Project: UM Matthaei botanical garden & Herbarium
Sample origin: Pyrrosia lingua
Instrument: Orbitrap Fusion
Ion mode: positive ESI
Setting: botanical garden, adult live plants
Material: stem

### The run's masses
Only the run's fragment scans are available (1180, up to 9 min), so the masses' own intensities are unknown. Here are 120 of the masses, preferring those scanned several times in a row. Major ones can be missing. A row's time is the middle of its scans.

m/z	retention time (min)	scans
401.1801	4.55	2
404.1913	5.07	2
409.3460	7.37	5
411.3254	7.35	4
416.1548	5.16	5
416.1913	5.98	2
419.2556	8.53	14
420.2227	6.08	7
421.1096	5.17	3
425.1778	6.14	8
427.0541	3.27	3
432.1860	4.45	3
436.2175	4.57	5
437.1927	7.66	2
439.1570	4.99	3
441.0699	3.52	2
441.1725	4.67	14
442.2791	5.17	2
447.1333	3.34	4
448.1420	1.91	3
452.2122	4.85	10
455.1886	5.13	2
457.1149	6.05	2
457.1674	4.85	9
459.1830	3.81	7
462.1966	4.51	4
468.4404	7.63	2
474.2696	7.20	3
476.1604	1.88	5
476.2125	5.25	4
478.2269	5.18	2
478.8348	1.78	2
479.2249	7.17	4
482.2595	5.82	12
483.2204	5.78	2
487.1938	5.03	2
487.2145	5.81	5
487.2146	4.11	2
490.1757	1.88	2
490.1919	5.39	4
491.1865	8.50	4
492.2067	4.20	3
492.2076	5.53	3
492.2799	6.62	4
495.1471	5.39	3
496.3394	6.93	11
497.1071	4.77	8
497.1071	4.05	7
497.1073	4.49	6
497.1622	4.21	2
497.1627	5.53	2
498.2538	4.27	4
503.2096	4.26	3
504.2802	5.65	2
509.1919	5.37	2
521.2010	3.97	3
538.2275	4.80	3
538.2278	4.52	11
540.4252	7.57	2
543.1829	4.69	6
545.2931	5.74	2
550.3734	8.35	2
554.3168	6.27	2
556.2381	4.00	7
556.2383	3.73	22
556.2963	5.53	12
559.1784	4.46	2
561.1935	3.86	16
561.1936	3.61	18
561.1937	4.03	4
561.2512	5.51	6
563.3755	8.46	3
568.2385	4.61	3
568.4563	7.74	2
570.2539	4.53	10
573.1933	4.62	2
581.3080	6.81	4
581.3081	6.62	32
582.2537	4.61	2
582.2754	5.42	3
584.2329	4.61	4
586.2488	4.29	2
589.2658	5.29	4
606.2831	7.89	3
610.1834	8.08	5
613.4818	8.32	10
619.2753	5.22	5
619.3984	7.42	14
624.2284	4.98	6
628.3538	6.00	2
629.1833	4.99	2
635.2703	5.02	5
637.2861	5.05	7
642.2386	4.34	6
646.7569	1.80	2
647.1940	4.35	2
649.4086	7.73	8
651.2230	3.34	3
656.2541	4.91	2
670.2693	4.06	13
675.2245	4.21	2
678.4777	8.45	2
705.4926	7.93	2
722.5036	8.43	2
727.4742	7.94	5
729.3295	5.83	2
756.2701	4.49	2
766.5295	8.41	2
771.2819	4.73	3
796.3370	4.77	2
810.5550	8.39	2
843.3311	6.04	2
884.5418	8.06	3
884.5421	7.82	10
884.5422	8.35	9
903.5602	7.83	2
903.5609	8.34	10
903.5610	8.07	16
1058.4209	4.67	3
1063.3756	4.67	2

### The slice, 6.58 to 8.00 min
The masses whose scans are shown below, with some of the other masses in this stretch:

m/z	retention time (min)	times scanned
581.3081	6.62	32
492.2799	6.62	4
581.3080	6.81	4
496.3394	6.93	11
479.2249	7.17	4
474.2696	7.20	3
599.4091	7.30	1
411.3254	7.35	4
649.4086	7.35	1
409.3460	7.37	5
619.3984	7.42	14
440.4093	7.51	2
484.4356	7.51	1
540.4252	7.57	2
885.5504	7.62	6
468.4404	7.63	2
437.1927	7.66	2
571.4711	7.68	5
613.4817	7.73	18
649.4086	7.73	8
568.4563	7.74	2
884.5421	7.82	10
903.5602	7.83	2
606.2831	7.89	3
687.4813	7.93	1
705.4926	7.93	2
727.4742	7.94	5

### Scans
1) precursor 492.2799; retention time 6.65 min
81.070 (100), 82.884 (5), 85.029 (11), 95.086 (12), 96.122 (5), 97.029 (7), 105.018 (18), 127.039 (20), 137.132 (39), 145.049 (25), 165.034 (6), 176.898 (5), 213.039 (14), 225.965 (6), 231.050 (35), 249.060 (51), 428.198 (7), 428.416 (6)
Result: C23H42NO10+; most likely C23H38O10 as [M+NH4]+. No structure assigned. Estimated probability 0.99.
Peak formulas, by exact mass: m/z 249.060 C9H13O8+; m/z 231.050 C9H11O7+; m/z 213.039 C9H9O6+; m/z 145.049 C6H9O4+; m/z 137.132 C10H17+; m/z 127.039 C6H7O3+; m/z 105.018 C3H5O4+; m/z 97.029 C5H5O2+; m/z 95.086 C7H11+; m/z 85.029 C4H5O2+; m/z 81.070 C6H9+

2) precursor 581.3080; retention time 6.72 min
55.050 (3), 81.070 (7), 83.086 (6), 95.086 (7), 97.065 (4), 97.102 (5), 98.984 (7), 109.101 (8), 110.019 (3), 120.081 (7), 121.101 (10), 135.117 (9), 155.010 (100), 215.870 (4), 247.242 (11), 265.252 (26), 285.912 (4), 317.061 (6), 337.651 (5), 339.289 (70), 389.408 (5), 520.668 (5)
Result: A weak lead: LPI 18:1, C27H51O12P, [M+H-H2O]+. Estimated probability 0.54.
Peak formulas, by exact mass: m/z 339.289 C21H39O3+; m/z 265.252 C18H33O+; m/z 247.242 C18H31+; m/z 155.010 C3H8O5P+; m/z 135.117 C10H15+; m/z 121.101 C9H13+; m/z 109.101 C8H13+; m/z 98.984 H4O4P+; m/z 97.102 C7H13+; m/z 95.086 C7H11+; m/z 83.086 C6H11+; m/z 81.070 C6H9+

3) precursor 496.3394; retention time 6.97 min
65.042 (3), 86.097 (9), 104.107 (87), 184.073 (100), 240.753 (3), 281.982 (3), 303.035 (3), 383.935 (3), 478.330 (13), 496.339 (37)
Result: LPC 16:0, C24H50NO7P, [M+H]+; lysophosphatidylcholine by its class-specific fragments. The spectrum gives chain length, not branching or attachment site.
Peak formulas, by exact mass: m/z 496.339 C24H51NO7P+ (precursor); m/z 478.330 C24H49NO6P+ (H2O lost); m/z 184.073 C5H15NO4P+; m/z 104.107 C5H14NO+; m/z 86.097 C5H12N+

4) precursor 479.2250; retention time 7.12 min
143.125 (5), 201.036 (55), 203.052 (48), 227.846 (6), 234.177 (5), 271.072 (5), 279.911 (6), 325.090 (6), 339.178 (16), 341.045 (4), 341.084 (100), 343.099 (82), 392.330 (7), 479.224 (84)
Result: C23H36NaO9+; most likely C23H36O9 as [M+Na]+. No structure assigned. This ion alone may not settle the call. Estimated probability 0.90.
Peak formulas, by exact mass: m/z 479.224 C23H36NaO9+ (precursor); m/z 343.099 C13H20NaO9+; m/z 341.084 C13H18NaO9+; m/z 339.178 C16H28NaO6+; m/z 325.090 C13H18NaO8+; m/z 203.052 C6H12NaO6+; m/z 201.036 C6H10NaO6+

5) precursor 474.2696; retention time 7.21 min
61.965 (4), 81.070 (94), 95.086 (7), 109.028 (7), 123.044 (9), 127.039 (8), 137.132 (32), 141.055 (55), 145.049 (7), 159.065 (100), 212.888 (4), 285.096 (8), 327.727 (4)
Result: Elutes with scan 4, and together they fit one molecule, C23H36O9, as [M+Na]+ there and [M+NH4]+ here. So this ion is probably C23H40NO9+.
Peak formulas, by exact mass: m/z 285.096 C13H17O7+; m/z 159.065 C7H11O4+; m/z 145.049 C6H9O4+; m/z 141.055 C7H9O3+; m/z 137.132 C10H17+; m/z 127.039 C6H7O3+; m/z 123.044 C7H7O2+; m/z 109.028 C6H5O2+; m/z 95.086 C7H11+; m/z 81.070 C6H9+

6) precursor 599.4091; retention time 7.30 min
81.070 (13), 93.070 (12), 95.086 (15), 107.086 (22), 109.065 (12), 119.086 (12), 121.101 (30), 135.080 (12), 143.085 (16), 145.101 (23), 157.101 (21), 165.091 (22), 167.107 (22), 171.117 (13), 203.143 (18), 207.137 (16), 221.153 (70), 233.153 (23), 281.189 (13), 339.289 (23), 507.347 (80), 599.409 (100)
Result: The ion is C40H55O4+. Estimated probability 0.95. Likely class: Prenol lipids.
Peak formulas, by exact mass: m/z 599.409 C40H55O4+ (precursor); m/z 507.347 C33H47O4+ (C7H8 lost); m/z 339.289 C21H39O3+; m/z 281.189 C20H25O+; m/z 233.153 C15H21O2+; m/z 221.153 C14H21O2+; m/z 207.137 C13H19O2+; m/z 203.143 C14H19O+; m/z 171.117 C13H15+; m/z 167.107 C10H15O2+; m/z 165.091 C10H13O2+; m/z 157.101 C12H13+; m/z 145.101 C11H13+; m/z 143.085 C11H11+; m/z 135.080 C9H11O+; m/z 121.101 C9H13+; m/z 119.086 C9H11+; m/z 109.065 C7H9O+; m/z 107.086 C8H11+; m/z 95.086 C7H11+; m/z 93.070 C7H9+; m/z 81.070 C6H9+

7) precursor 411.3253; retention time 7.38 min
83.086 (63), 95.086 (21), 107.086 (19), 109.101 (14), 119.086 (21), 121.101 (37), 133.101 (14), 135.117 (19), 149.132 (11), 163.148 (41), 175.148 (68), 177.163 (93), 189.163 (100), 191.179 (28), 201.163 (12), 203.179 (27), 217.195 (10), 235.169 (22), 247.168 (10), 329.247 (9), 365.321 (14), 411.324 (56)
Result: The ion is C28H43O2+. Estimated probability 1.00.
Peak formulas, by exact mass: m/z 411.324 C28H43O2+ (precursor); m/z 365.321 C27H41+ (CH2O2 lost); m/z 329.247 C22H33O2+ (C6H10 lost); m/z 247.168 C16H23O2+; m/z 235.169 C15H23O2+; m/z 217.195 C16H25+; m/z 203.179 C15H23+; m/z 201.163 C15H21+; m/z 191.179 C14H23+; m/z 189.163 C14H21+; m/z 177.163 C13H21+; m/z 175.148 C13H19+; m/z 163.148 C12H19+; m/z 149.132 C11H17+; m/z 135.117 C10H15+; m/z 133.101 C10H13+; m/z 121.101 C9H13+; m/z 119.086 C9H11+; m/z 109.101 C8H13+; m/z 107.086 C8H11+; m/z 95.086 C7H11+; m/z 83.086 C6H11+
Chance of each structure for C28H44O3 [M+H-H2O]+: 6% CC1CCCC2(C(=O)O)CCC3(C)C(=CCC4C5(C)CCC(O)C(C)C5CCC43C)C12; 4% CC1CCC2(C(=O)O)CCC3(C)C(=CCC4C5(C)CCC(O)CC5CCC43C)C2C1C; 90% something else

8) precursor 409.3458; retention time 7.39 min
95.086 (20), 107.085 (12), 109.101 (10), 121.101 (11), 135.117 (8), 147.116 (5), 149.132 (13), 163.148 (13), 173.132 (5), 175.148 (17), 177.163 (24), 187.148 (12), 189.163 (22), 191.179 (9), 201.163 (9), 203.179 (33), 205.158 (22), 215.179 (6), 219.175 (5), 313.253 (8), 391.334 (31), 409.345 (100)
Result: The ion is C29H45O+. Estimated probability 0.99.
Peak formulas, by exact mass: m/z 409.345 C29H45O+ (precursor); m/z 313.253 C22H33O+ (C7H12 lost); m/z 219.175 C15H23O+; m/z 215.179 C16H23+; m/z 205.158 C14H21O+; m/z 203.179 C15H23+; m/z 201.163 C15H21+; m/z 191.179 C14H23+; m/z 189.163 C14H21+; m/z 187.148 C14H19+; m/z 177.163 C13H21+; m/z 175.148 C13H19+; m/z 173.132 C13H17+; m/z 163.148 C12H19+; m/z 149.132 C11H17+; m/z 147.116 C11H15+; m/z 135.117 C10H15+; m/z 121.101 C9H13+; m/z 109.101 C8H13+; m/z 107.085 C8H11+; m/z 95.086 C7H11+

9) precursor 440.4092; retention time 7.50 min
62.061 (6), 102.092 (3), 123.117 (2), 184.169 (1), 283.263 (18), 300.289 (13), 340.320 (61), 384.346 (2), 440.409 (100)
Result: C27H54NO3+; most likely C27H53NO3 as [M+H]+. No structure assigned. Estimated probability 0.97.
Peak formulas, by exact mass: m/z 440.409 C27H54NO3+ (precursor); m/z 340.320 C21H42NO2+; m/z 300.289 C18H38NO2+; m/z 283.263 C18H35O2+; m/z 102.092 C5H12NO+; m/z 62.061 C2H8NO+
Chance of each structure for C27H53NO3 [M+H]+: 20% CCCCCCCCCCCCCCCC(=O)OCCN1C(C)(C)CC(O)CC1(C)C (in silico); 80% something else

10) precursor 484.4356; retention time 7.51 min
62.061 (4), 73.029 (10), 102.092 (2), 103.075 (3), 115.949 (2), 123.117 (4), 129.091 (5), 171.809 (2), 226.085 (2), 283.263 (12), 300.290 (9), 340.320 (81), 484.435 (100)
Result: The ion is C29H58NO4+. Estimated probability 0.92.
Peak formulas, by exact mass: m/z 484.435 C29H58NO4+ (precursor); m/z 340.320 C21H42NO2+; m/z 300.290 C18H38NO2+; m/z 283.263 C18H35O2+; m/z 129.091 C7H13O2+; m/z 123.117 C9H15+; m/z 73.029 C3H5O2+; m/z 62.061 C2H8NO+

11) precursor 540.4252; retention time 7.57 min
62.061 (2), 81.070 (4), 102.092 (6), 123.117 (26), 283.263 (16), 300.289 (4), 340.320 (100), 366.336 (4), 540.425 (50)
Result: The ion is C31H58NO6+. Estimated probability 0.99. Likely class: Fatty Acyls.
Peak formulas, by exact mass: m/z 540.425 C31H58NO6+ (precursor); m/z 366.336 C23H44NO2+; m/z 340.320 C21H42NO2+; m/z 283.263 C18H35O2+; m/z 123.117 C9H15+; m/z 102.092 C5H12NO+

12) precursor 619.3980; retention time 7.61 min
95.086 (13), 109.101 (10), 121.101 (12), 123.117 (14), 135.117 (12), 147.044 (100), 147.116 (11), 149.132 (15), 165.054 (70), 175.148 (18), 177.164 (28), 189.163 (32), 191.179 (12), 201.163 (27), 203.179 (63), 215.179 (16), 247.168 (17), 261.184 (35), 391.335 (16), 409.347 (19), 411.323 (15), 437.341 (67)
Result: Tentatively 3-O-cis-Coumaroylmaslinic acid, CC1(C)CCC2(C(=O)O)CCC3(C)C(=CCC4C5(C)CC(O)C(OC(=O)C=Cc6ccc(O)cc6)C(C)(C)C5CCC43C)C2C1 or a related isomer (C39H54O6, [M+H]+). Estimated probability 0.52. Likely class: Prenol lipids.
Peak formulas, by exact mass: m/z 437.341 C30H45O2+; m/z 409.347 C29H45O+; m/z 391.335 C29H43+; m/z 261.184 C17H25O2+; m/z 247.168 C16H23O2+; m/z 215.179 C16H23+; m/z 203.179 C15H23+; m/z 201.163 C15H21+; m/z 191.179 C14H23+; m/z 189.163 C14H21+; m/z 177.164 C13H21+; m/z 175.148 C13H19+; m/z 165.054 C9H9O3+; m/z 149.132 C11H17+; m/z 147.116 C11H15+; m/z 147.044 C9H7O2+; m/z 135.117 C10H15+; m/z 123.117 C9H15+; m/z 121.101 C9H13+; m/z 109.101 C8H13+; m/z 95.086 C7H11+
Chance of each structure for C39H54O6 [M+H]+: 17% 3-O-cis-Coumaroylmaslinic acid, CC1(C)CCC2(C(=O)O)CCC3(C)C(=CCC4C5(C)CC(O)C(OC(=O)C=Cc6ccc(O)cc6)C(C)(C)C5CCC43C)C2C1; 9% CC1CCC2(C(=O)O)CCC3(C)C(=CCC4C5(C)CC(O)C(OC(=O)C=Cc6ccc(O)cc6)C(C)(C)C5CCC43C)C2C1C; 74% something else

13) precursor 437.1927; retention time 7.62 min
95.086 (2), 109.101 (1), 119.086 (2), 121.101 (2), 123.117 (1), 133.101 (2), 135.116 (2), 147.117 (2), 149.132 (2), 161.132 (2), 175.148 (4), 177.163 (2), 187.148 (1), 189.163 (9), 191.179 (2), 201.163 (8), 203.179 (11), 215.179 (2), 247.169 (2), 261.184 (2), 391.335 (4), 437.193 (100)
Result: Ion formula probably C24H30NaO6+. This ion alone may not settle the call. Estimated probability 0.61.
Peak formulas, by exact mass: m/z 437.193 C24H30NaO6+ (precursor); m/z 247.169 C16H23O2+; m/z 215.179 C16H23+; m/z 203.179 C15H23+; m/z 201.163 C15H21+; m/z 191.179 C14H23+; m/z 189.163 C14H21+; m/z 187.148 C14H19+; m/z 177.163 C13H21+; m/z 175.148 C13H19+; m/z 161.132 C12H17+; m/z 149.132 C11H17+; m/z 147.117 C11H15+; m/z 135.116 C10H15+; m/z 133.101 C10H13+; m/z 123.117 C9H15+; m/z 121.101 C9H13+; m/z 119.086 C9H11+; m/z 109.101 C8H13+; m/z 95.086 C7H11+

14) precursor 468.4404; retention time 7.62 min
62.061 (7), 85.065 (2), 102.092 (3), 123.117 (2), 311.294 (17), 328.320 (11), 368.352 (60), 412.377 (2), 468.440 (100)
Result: [M+H]+ of C29H57NO3; probably CCCCCCCCCCCCCCCCCC(=O)OCCN1C(C)(C)CC(O)CC1(C)C or a near isomer. Estimated probability 0.71.
Peak formulas, by exact mass: m/z 468.440 C29H58NO3+ (precursor); m/z 368.352 C23H46NO2+; m/z 328.320 C20H42NO2+; m/z 311.294 C20H39O2+; m/z 123.117 C9H15+; m/z 102.092 C5H12NO+; m/z 62.061 C2H8NO+

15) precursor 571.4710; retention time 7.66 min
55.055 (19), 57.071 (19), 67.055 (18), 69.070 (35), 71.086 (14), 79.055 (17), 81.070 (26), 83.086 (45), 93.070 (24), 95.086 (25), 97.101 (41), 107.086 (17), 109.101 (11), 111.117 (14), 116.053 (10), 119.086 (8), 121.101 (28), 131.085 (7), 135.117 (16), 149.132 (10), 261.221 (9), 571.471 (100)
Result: Ion formula probably C37H63O4+.
Peak formulas, by exact mass: m/z 571.471 C37H63O4+ (precursor); m/z 261.221 C18H29O+; m/z 149.132 C11H17+; m/z 135.117 C10H15+; m/z 131.085 C10H11+; m/z 121.101 C9H13+; m/z 119.086 C9H11+; m/z 111.117 C8H15+; m/z 109.101 C8H13+; m/z 107.086 C8H11+; m/z 97.101 C7H13+; m/z 95.086 C7H11+; m/z 93.070 C7H9+; m/z 83.086 C6H11+; m/z 81.070 C6H9+; m/z 79.055 C6H7+; m/z 71.086 C5H11+; m/z 69.070 C5H9+; m/z 67.055 C5H7+; m/z 57.071 C4H9+; m/z 55.055 C4H7+

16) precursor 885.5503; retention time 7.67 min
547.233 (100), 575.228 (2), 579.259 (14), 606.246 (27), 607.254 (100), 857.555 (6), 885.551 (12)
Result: Tentatively Pheophytin-b, C=Cc1c(C)c2cc3nc(c4c5[nH]c(cc6nc(cc1[nH]2)C(C=O)=C6CC)c(C)c5C(=O)C4C(=O)OC)C(CCC(=O)OCC=C(C)CCCC(C)CCCC(C)CCCC(C)C)C3C or a related isomer (C55H72N4O6, [M+H]+). Estimated probability 0.67.
Peak formulas, by exact mass: m/z 885.551 C55H73N4O6+ (precursor); m/z 857.555 C54H73N4O5+ (CO lost); m/z 607.254 C35H35N4O6+; m/z 606.246 C35H34N4O6+•; m/z 579.259 C34H35N4O5+; m/z 547.233 C33H31N4O4+

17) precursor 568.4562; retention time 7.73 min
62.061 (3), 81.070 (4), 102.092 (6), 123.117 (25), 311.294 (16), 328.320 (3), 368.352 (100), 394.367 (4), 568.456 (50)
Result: C33H62NO6+; most likely C33H61NO6 as [M+H]+. No structure assigned. Estimated probability 0.97. Likely class: Fatty Acyls.
Peak formulas, by exact mass: m/z 568.456 C33H62NO6+ (precursor); m/z 394.367 C25H48NO2+; m/z 368.352 C23H46NO2+; m/z 311.294 C20H39O2+; m/z 123.117 C9H15+; m/z 102.092 C5H12NO+; m/z 81.070 C6H9+
Chance of each structure for C33H61NO6 [M+H]+: 22% CCCCCCCCCCCCCCCCCC(=O)OCCN1C(C)(C)CC(OC(=O)CCC(=O)O)CC1(C)C (in silico); 78% something else

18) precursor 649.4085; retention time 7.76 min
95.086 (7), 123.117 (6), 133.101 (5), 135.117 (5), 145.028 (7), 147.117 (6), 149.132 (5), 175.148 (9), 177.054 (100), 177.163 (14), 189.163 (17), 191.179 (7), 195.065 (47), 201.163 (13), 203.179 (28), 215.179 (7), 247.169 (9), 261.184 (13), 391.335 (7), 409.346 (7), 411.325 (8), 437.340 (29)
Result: Tentatively Eucalyptolic acid, COc1cc(C=CC(=O)OC2C(O)CC3(C)C(CCC4(C)C3CC=C3C5CC(C)(C)CCC5(C(=O)O)CCC34C)C2(C)C)ccc1O or a related isomer (C40H56O7, [M+H]+). Estimated probability 0.52. Likely class: Prenol lipids.
Peak formulas, by exact mass: m/z 437.340 C30H45O2+; m/z 411.325 C28H43O2+; m/z 409.346 C29H45O+; m/z 391.335 C29H43+; m/z 261.184 C17H25O2+; m/z 247.169 C16H23O2+; m/z 215.179 C16H23+; m/z 203.179 C15H23+; m/z 201.163 C15H21+; m/z 195.065 C10H11O4+; m/z 191.179 C14H23+; m/z 189.163 C14H21+; m/z 177.163 C13H21+; m/z 177.054 C10H9O3+; m/z 175.148 C13H19+; m/z 149.132 C11H17+; m/z 147.117 C11H15+; m/z 145.028 C9H5O2+; m/z 135.117 C10H15+; m/z 133.101 C10H13+; m/z 123.117 C9H15+; m/z 95.086 C7H11+

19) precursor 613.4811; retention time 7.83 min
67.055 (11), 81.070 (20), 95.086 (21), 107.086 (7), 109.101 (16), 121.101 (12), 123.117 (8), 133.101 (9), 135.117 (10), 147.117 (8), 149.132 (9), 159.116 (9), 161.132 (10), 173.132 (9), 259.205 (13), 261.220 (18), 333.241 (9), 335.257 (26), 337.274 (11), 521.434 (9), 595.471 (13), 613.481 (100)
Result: C39H65O5+; most likely C39H64O5 as [M+H]+. No structure assigned. Estimated probability 0.98.
Peak formulas, by exact mass: m/z 613.481 C39H65O5+ (precursor); m/z 595.471 C39H63O4+ (H2O lost); m/z 521.434 C36H57O2+ (C3H8O3 lost); m/z 337.274 C21H37O3+; m/z 335.257 C21H35O3+; m/z 333.241 C21H33O3+; m/z 261.220 C18H29O+; m/z 259.205 C18H27O+; m/z 173.132 C13H17+; m/z 161.132 C12H17+; m/z 159.116 C12H15+; m/z 149.132 C11H17+; m/z 147.117 C11H15+; m/z 135.117 C10H15+; m/z 133.101 C10H13+; m/z 123.117 C9H15+; m/z 121.101 C9H13+; m/z 109.101 C8H13+; m/z 107.086 C8H11+; m/z 95.086 C7H11+; m/z 81.070 C6H9+; m/z 67.055 C5H7+

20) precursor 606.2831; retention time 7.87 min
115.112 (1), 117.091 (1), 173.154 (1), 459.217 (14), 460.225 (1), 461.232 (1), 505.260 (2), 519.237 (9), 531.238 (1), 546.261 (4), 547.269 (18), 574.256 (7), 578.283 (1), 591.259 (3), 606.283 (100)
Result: Ranked ion formulas (unconfirmed): C31H45NO9P+, score 0.14. Losses from the precursor: CH4O to 574.256, C2H4O2 to 546.261.

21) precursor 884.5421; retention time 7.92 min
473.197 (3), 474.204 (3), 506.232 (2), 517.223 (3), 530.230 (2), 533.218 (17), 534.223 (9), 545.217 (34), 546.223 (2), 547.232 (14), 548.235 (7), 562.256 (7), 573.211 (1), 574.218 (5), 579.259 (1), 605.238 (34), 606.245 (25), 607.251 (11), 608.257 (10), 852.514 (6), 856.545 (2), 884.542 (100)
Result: Ion formula probably C55H71N4O6+. What was isolated is the M+1 isotope of that ion. Estimated probability 0.67.

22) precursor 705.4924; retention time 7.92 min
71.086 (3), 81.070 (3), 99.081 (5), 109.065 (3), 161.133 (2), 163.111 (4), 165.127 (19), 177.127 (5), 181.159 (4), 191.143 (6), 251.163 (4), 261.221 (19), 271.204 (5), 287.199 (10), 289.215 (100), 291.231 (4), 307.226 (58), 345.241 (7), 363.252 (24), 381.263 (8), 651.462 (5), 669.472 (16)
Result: C41H69O9+ fits the precursor's mass; [M+H]+ of C41H68O9. Structure not assigned.
Peak formulas, by exact mass: m/z 669.472 C41H65O7+ (2 H2O lost); m/z 651.462 C41H63O6+ (3 H2O lost); m/z 381.263 C22H37O5+; m/z 363.252 C22H35O4+; m/z 345.241 C22H33O3+; m/z 307.226 C19H31O3+; m/z 291.231 C19H31O2+; m/z 289.215 C19H29O2+; m/z 261.221 C18H29O+; m/z 191.143 C13H19O+; m/z 181.159 C12H21O+; m/z 177.127 C12H17O+; m/z 165.127 C11H17O+; m/z 163.111 C11H15O+; m/z 99.081 C6H11O+

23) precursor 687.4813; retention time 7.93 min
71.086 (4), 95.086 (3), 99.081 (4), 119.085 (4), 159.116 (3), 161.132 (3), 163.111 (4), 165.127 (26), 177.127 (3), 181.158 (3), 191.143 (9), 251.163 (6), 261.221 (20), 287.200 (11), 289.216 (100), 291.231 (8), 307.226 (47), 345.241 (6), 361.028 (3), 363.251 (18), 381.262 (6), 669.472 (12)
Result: Comes out with scan 22, and the two masses fit one molecule, C41H68O9, as [M+H]+ there and [M+H-H2O]+ here. Going by this scan only: Ranked ion formulas (unconfirmed): C39H68NaO8+, score 0.57. Top candidate: [M+Na]+ of C39H68O8. If C39H68NaO8+: fragments: 669.472 C39H66NaO7+, 363.251 C20H36NaO4+, 345.241 C20H34NaO3+, 261.221 C18H29O+, 251.163 C13H24NaO3+, 191.143 C13H19O+, 165.127 C11H17O+, 163.111 C11H15O+, 119.085 C9H11+, 99.081 C6H11O+, 71.086 C5H11+. Losses from the precursor: H2O to 669.472.

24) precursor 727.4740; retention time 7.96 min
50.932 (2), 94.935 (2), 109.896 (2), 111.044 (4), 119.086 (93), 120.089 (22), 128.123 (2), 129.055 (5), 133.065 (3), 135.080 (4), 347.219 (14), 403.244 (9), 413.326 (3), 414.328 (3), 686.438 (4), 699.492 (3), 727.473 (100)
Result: Elutes with scan 22, and together they fit one molecule, C41H68O9, as [M+H]+ there and [M+Na]+ here. Without that clue: Ranked ion formulas (unconfirmed): C38H67N2O11+, score 0.13. Small ions: 119.086 C9H11+.

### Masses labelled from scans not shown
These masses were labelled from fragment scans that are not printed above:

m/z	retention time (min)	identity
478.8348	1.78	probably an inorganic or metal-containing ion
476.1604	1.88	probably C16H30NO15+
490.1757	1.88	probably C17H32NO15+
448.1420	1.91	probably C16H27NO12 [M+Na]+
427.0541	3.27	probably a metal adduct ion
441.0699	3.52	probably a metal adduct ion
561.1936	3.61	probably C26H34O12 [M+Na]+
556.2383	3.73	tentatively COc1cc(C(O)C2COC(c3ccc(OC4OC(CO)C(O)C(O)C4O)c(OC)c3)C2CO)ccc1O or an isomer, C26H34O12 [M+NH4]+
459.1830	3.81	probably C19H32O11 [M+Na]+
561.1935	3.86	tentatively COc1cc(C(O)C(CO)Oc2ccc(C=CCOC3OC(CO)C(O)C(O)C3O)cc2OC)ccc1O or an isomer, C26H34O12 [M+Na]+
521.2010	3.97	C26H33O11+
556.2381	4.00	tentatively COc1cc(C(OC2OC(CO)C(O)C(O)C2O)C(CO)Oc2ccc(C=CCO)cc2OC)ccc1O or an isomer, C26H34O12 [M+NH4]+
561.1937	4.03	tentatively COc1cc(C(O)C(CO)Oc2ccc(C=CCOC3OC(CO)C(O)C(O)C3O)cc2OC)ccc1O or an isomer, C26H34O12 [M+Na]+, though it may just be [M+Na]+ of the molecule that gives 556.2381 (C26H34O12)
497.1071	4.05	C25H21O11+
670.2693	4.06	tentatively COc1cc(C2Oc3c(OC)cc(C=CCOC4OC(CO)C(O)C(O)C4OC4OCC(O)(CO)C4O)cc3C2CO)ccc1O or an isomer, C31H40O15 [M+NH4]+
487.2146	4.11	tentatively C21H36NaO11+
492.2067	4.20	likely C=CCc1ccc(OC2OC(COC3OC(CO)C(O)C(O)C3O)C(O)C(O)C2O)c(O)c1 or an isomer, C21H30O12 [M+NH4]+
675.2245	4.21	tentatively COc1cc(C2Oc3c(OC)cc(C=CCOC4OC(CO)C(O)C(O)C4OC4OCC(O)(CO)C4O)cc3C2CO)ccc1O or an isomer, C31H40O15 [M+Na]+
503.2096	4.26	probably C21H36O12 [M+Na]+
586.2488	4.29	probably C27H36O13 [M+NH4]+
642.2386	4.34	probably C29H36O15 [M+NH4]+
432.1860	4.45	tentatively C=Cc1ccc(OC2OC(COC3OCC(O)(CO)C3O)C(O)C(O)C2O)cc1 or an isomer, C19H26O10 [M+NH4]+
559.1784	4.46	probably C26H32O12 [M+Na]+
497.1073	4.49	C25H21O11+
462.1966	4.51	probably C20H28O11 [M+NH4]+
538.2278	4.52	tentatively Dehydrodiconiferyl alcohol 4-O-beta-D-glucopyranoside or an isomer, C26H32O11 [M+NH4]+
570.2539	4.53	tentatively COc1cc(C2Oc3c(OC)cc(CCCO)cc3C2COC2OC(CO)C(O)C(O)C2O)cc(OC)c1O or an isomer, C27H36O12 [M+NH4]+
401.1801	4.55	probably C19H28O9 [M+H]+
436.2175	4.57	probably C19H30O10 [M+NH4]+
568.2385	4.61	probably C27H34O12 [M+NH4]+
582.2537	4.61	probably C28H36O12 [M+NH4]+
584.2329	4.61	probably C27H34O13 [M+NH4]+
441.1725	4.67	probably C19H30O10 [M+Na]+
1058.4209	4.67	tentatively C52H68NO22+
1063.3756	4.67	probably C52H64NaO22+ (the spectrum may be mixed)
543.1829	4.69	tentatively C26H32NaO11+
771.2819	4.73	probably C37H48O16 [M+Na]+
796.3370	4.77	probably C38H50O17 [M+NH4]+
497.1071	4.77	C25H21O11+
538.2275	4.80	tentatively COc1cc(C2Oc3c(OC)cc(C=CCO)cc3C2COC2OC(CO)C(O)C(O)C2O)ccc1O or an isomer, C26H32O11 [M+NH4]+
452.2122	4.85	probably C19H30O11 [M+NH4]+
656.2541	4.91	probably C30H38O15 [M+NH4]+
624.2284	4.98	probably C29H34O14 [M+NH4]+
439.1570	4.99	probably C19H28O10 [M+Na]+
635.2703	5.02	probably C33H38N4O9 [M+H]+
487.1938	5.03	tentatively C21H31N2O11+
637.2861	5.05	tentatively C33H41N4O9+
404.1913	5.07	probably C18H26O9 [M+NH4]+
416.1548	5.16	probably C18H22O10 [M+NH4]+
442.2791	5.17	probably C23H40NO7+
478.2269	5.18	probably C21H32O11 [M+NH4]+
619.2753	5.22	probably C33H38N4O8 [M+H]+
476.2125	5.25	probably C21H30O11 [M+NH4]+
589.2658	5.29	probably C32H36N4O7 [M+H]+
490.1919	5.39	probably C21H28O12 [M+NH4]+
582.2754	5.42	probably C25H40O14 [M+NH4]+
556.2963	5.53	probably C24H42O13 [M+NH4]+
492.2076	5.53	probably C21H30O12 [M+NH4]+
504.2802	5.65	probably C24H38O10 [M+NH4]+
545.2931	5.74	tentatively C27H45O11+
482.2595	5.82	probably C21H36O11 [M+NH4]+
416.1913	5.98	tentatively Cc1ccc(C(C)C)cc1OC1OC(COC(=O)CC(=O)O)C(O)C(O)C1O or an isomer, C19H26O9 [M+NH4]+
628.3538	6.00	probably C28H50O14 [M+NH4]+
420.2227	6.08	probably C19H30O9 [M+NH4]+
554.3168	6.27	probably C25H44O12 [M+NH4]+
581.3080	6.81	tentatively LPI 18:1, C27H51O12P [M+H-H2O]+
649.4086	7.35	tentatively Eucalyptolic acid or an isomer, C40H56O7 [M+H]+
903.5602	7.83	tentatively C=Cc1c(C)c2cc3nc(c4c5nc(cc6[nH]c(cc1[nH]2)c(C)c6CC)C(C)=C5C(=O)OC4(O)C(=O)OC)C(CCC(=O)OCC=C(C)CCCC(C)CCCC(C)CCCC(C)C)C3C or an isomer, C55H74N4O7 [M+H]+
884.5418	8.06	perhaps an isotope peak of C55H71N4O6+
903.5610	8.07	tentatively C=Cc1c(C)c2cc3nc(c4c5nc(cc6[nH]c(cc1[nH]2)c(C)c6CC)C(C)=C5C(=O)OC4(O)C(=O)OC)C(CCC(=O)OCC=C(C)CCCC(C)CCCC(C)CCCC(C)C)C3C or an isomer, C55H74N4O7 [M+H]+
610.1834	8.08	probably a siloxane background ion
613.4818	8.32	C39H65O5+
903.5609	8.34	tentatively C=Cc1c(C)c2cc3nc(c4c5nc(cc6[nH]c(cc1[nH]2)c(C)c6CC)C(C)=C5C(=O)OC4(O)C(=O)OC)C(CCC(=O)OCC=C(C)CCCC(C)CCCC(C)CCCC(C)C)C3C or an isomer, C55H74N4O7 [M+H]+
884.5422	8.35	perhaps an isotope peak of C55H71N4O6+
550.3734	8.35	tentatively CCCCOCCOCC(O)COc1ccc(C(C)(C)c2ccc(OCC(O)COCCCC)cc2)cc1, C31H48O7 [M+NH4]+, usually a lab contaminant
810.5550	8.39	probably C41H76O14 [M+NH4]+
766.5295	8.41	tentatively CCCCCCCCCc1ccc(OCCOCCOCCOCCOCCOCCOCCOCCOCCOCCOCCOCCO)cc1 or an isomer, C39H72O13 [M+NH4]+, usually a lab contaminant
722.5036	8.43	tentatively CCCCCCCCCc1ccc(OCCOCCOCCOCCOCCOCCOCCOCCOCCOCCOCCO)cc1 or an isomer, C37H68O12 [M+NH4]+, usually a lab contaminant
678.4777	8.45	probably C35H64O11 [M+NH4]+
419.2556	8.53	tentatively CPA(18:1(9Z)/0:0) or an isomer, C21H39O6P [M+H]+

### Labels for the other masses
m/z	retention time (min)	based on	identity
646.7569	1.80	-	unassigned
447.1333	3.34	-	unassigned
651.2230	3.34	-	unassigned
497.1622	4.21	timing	probably [M+Na]+ of the molecule that gives 492.2067 (C21H30O12)
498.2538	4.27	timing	probably [M+NH4]+ of the molecule that gives 503.2096 (C21H36O12)
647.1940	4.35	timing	probably [M+Na]+ of the molecule that gives 642.2386 (C29H36O15)
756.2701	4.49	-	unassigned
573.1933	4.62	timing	probably [M+Na]+ of the molecule that gives 568.2385 (C27H34O12)
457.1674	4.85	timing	probably [M+Na]+ of the molecule that gives 452.2122 (C19H30O11)
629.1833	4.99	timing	probably [M+Na]+ of the molecule that gives 624.2284 (C29H34O14)
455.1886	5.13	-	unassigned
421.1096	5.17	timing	probably [M+Na]+ of the molecule that gives 416.1548 (C18H22O10)
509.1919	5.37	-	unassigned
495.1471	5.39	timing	probably [M+Na]+ of the molecule that gives 490.1919 (C21H28O12)
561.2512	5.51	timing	probably [M+Na]+ of the molecule that gives 556.2963 (C24H42O13)
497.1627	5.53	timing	probably [M+Na]+ of the molecule that gives 492.2076 (C21H30O12)
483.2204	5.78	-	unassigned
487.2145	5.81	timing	probably [M+Na]+ of the molecule that gives 482.2595 (C21H36O11)
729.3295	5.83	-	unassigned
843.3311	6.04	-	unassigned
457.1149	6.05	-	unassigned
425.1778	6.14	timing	probably [M+Na]+ of the molecule that gives 420.2227 (C19H30O9)
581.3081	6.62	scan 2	tentatively LPI 18:1, C27H51O12P [M+H-H2O]+
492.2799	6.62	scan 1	probably C23H38O10 [M+NH4]+
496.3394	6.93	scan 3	LPC 16:0, C24H50NO7P [M+H]+
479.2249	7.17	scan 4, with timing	probably [M+Na]+ of the molecule that gives 474.2696 (C23H36O9)
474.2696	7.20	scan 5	probably C23H36O9 [M+NH4]+
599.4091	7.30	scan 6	C40H55O4+
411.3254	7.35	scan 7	C28H43O2+
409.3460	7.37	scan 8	C29H45O+
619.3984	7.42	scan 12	tentatively 3-O-cis-Coumaroylmaslinic acid or an isomer, C39H54O6 [M+H]+
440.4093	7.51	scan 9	probably C27H53NO3 [M+H]+
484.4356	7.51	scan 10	C29H58NO4+
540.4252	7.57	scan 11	C31H58NO6+
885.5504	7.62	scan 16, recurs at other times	tentatively Pheophytin-b or an isomer, C55H72N4O6 [M+H]+ (perhaps background, or a peak's tail)
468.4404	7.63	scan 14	likely CCCCCCCCCCCCCCCCCC(=O)OCCN1C(C)(C)CC(O)CC1(C)C or an isomer, C29H57NO3 [M+H]+, usually a lab contaminant
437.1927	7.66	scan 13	tentatively C24H30NaO6+
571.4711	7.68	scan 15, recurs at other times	tentatively C37H63O4+ (perhaps background, or a peak's tail)
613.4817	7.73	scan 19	probably C39H64O5 [M+H]+
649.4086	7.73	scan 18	tentatively Eucalyptolic acid or an isomer, C40H56O7 [M+H]+
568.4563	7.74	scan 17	probably C33H61NO6 [M+H]+
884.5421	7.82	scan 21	perhaps an isotope peak of C55H71N4O6+
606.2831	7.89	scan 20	unassigned
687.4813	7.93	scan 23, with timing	probably [M+H-H2O]+ of the molecule that gives 705.4926 (C41H68O9)
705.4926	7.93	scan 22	probably C41H68O9 [M+H]+
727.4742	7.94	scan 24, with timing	probably [M+Na]+ of the molecule that gives 705.4926 (C41H68O9)
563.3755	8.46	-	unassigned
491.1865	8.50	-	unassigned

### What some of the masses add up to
- At 4.20 min, 2 masses probably come from one molecule, likely C=CCc1ccc(OC2OC(COC3OC(CO)C(O)C(O)C3O)C(O)C(O)C2O)c(O)c1 or an isomer (C21H30O12): 492.2067 [M+NH4]+ and 497.1622 [M+Na]+.
- At 4.26 min, 2 masses probably come from one molecule, C21H36O12: 503.2096 [M+Na]+ and 498.2538 [M+NH4]+.
- At 4.34 min, 2 masses probably come from one molecule, C29H36O15: 642.2386 [M+NH4]+ and 647.1940 [M+Na]+.
- At 4.61 min, 2 masses probably come from one molecule, C27H34O12: 568.2385 [M+NH4]+ and 573.1933 [M+Na]+.
- At 4.85 min, 2 masses probably come from one molecule, C19H30O11: 452.2122 [M+NH4]+ and 457.1674 [M+Na]+.
- At 4.98 min, 2 masses probably come from one molecule, C29H34O14: 624.2284 [M+NH4]+ and 629.1833 [M+Na]+.
- At 5.16 min, 2 masses probably come from one molecule, C18H22O10: 416.1548 [M+NH4]+ and 421.1096 [M+Na]+.
- At 5.39 min, 2 masses probably come from one molecule, C21H28O12: 490.1919 [M+NH4]+ and 495.1471 [M+Na]+.
- At 5.53 min, 2 masses probably come from one molecule, C24H42O13: 556.2963 [M+NH4]+ and 561.2512 [M+Na]+.
- At 5.53 min, 2 masses probably come from one molecule, C21H30O12: 492.2076 [M+NH4]+ and 497.1627 [M+Na]+.
- At 5.82 min, 2 masses probably come from one molecule, C21H36O11: 482.2595 [M+NH4]+ and 487.2145 [M+Na]+.
- At 6.08 min, 2 masses probably come from one molecule, C19H30O9: 420.2227 [M+NH4]+ and 425.1778 [M+Na]+.
- At 7.20 min, 2 masses probably come from one molecule, C23H36O9: 474.2696 [M+NH4]+ and 479.2249 [M+Na]+.
- At 7.93 min, 3 masses probably come from one molecule, C41H68O9: 705.4926 [M+H]+, 727.4742 [M+Na]+ and 687.4813 [M+H-H2O]+.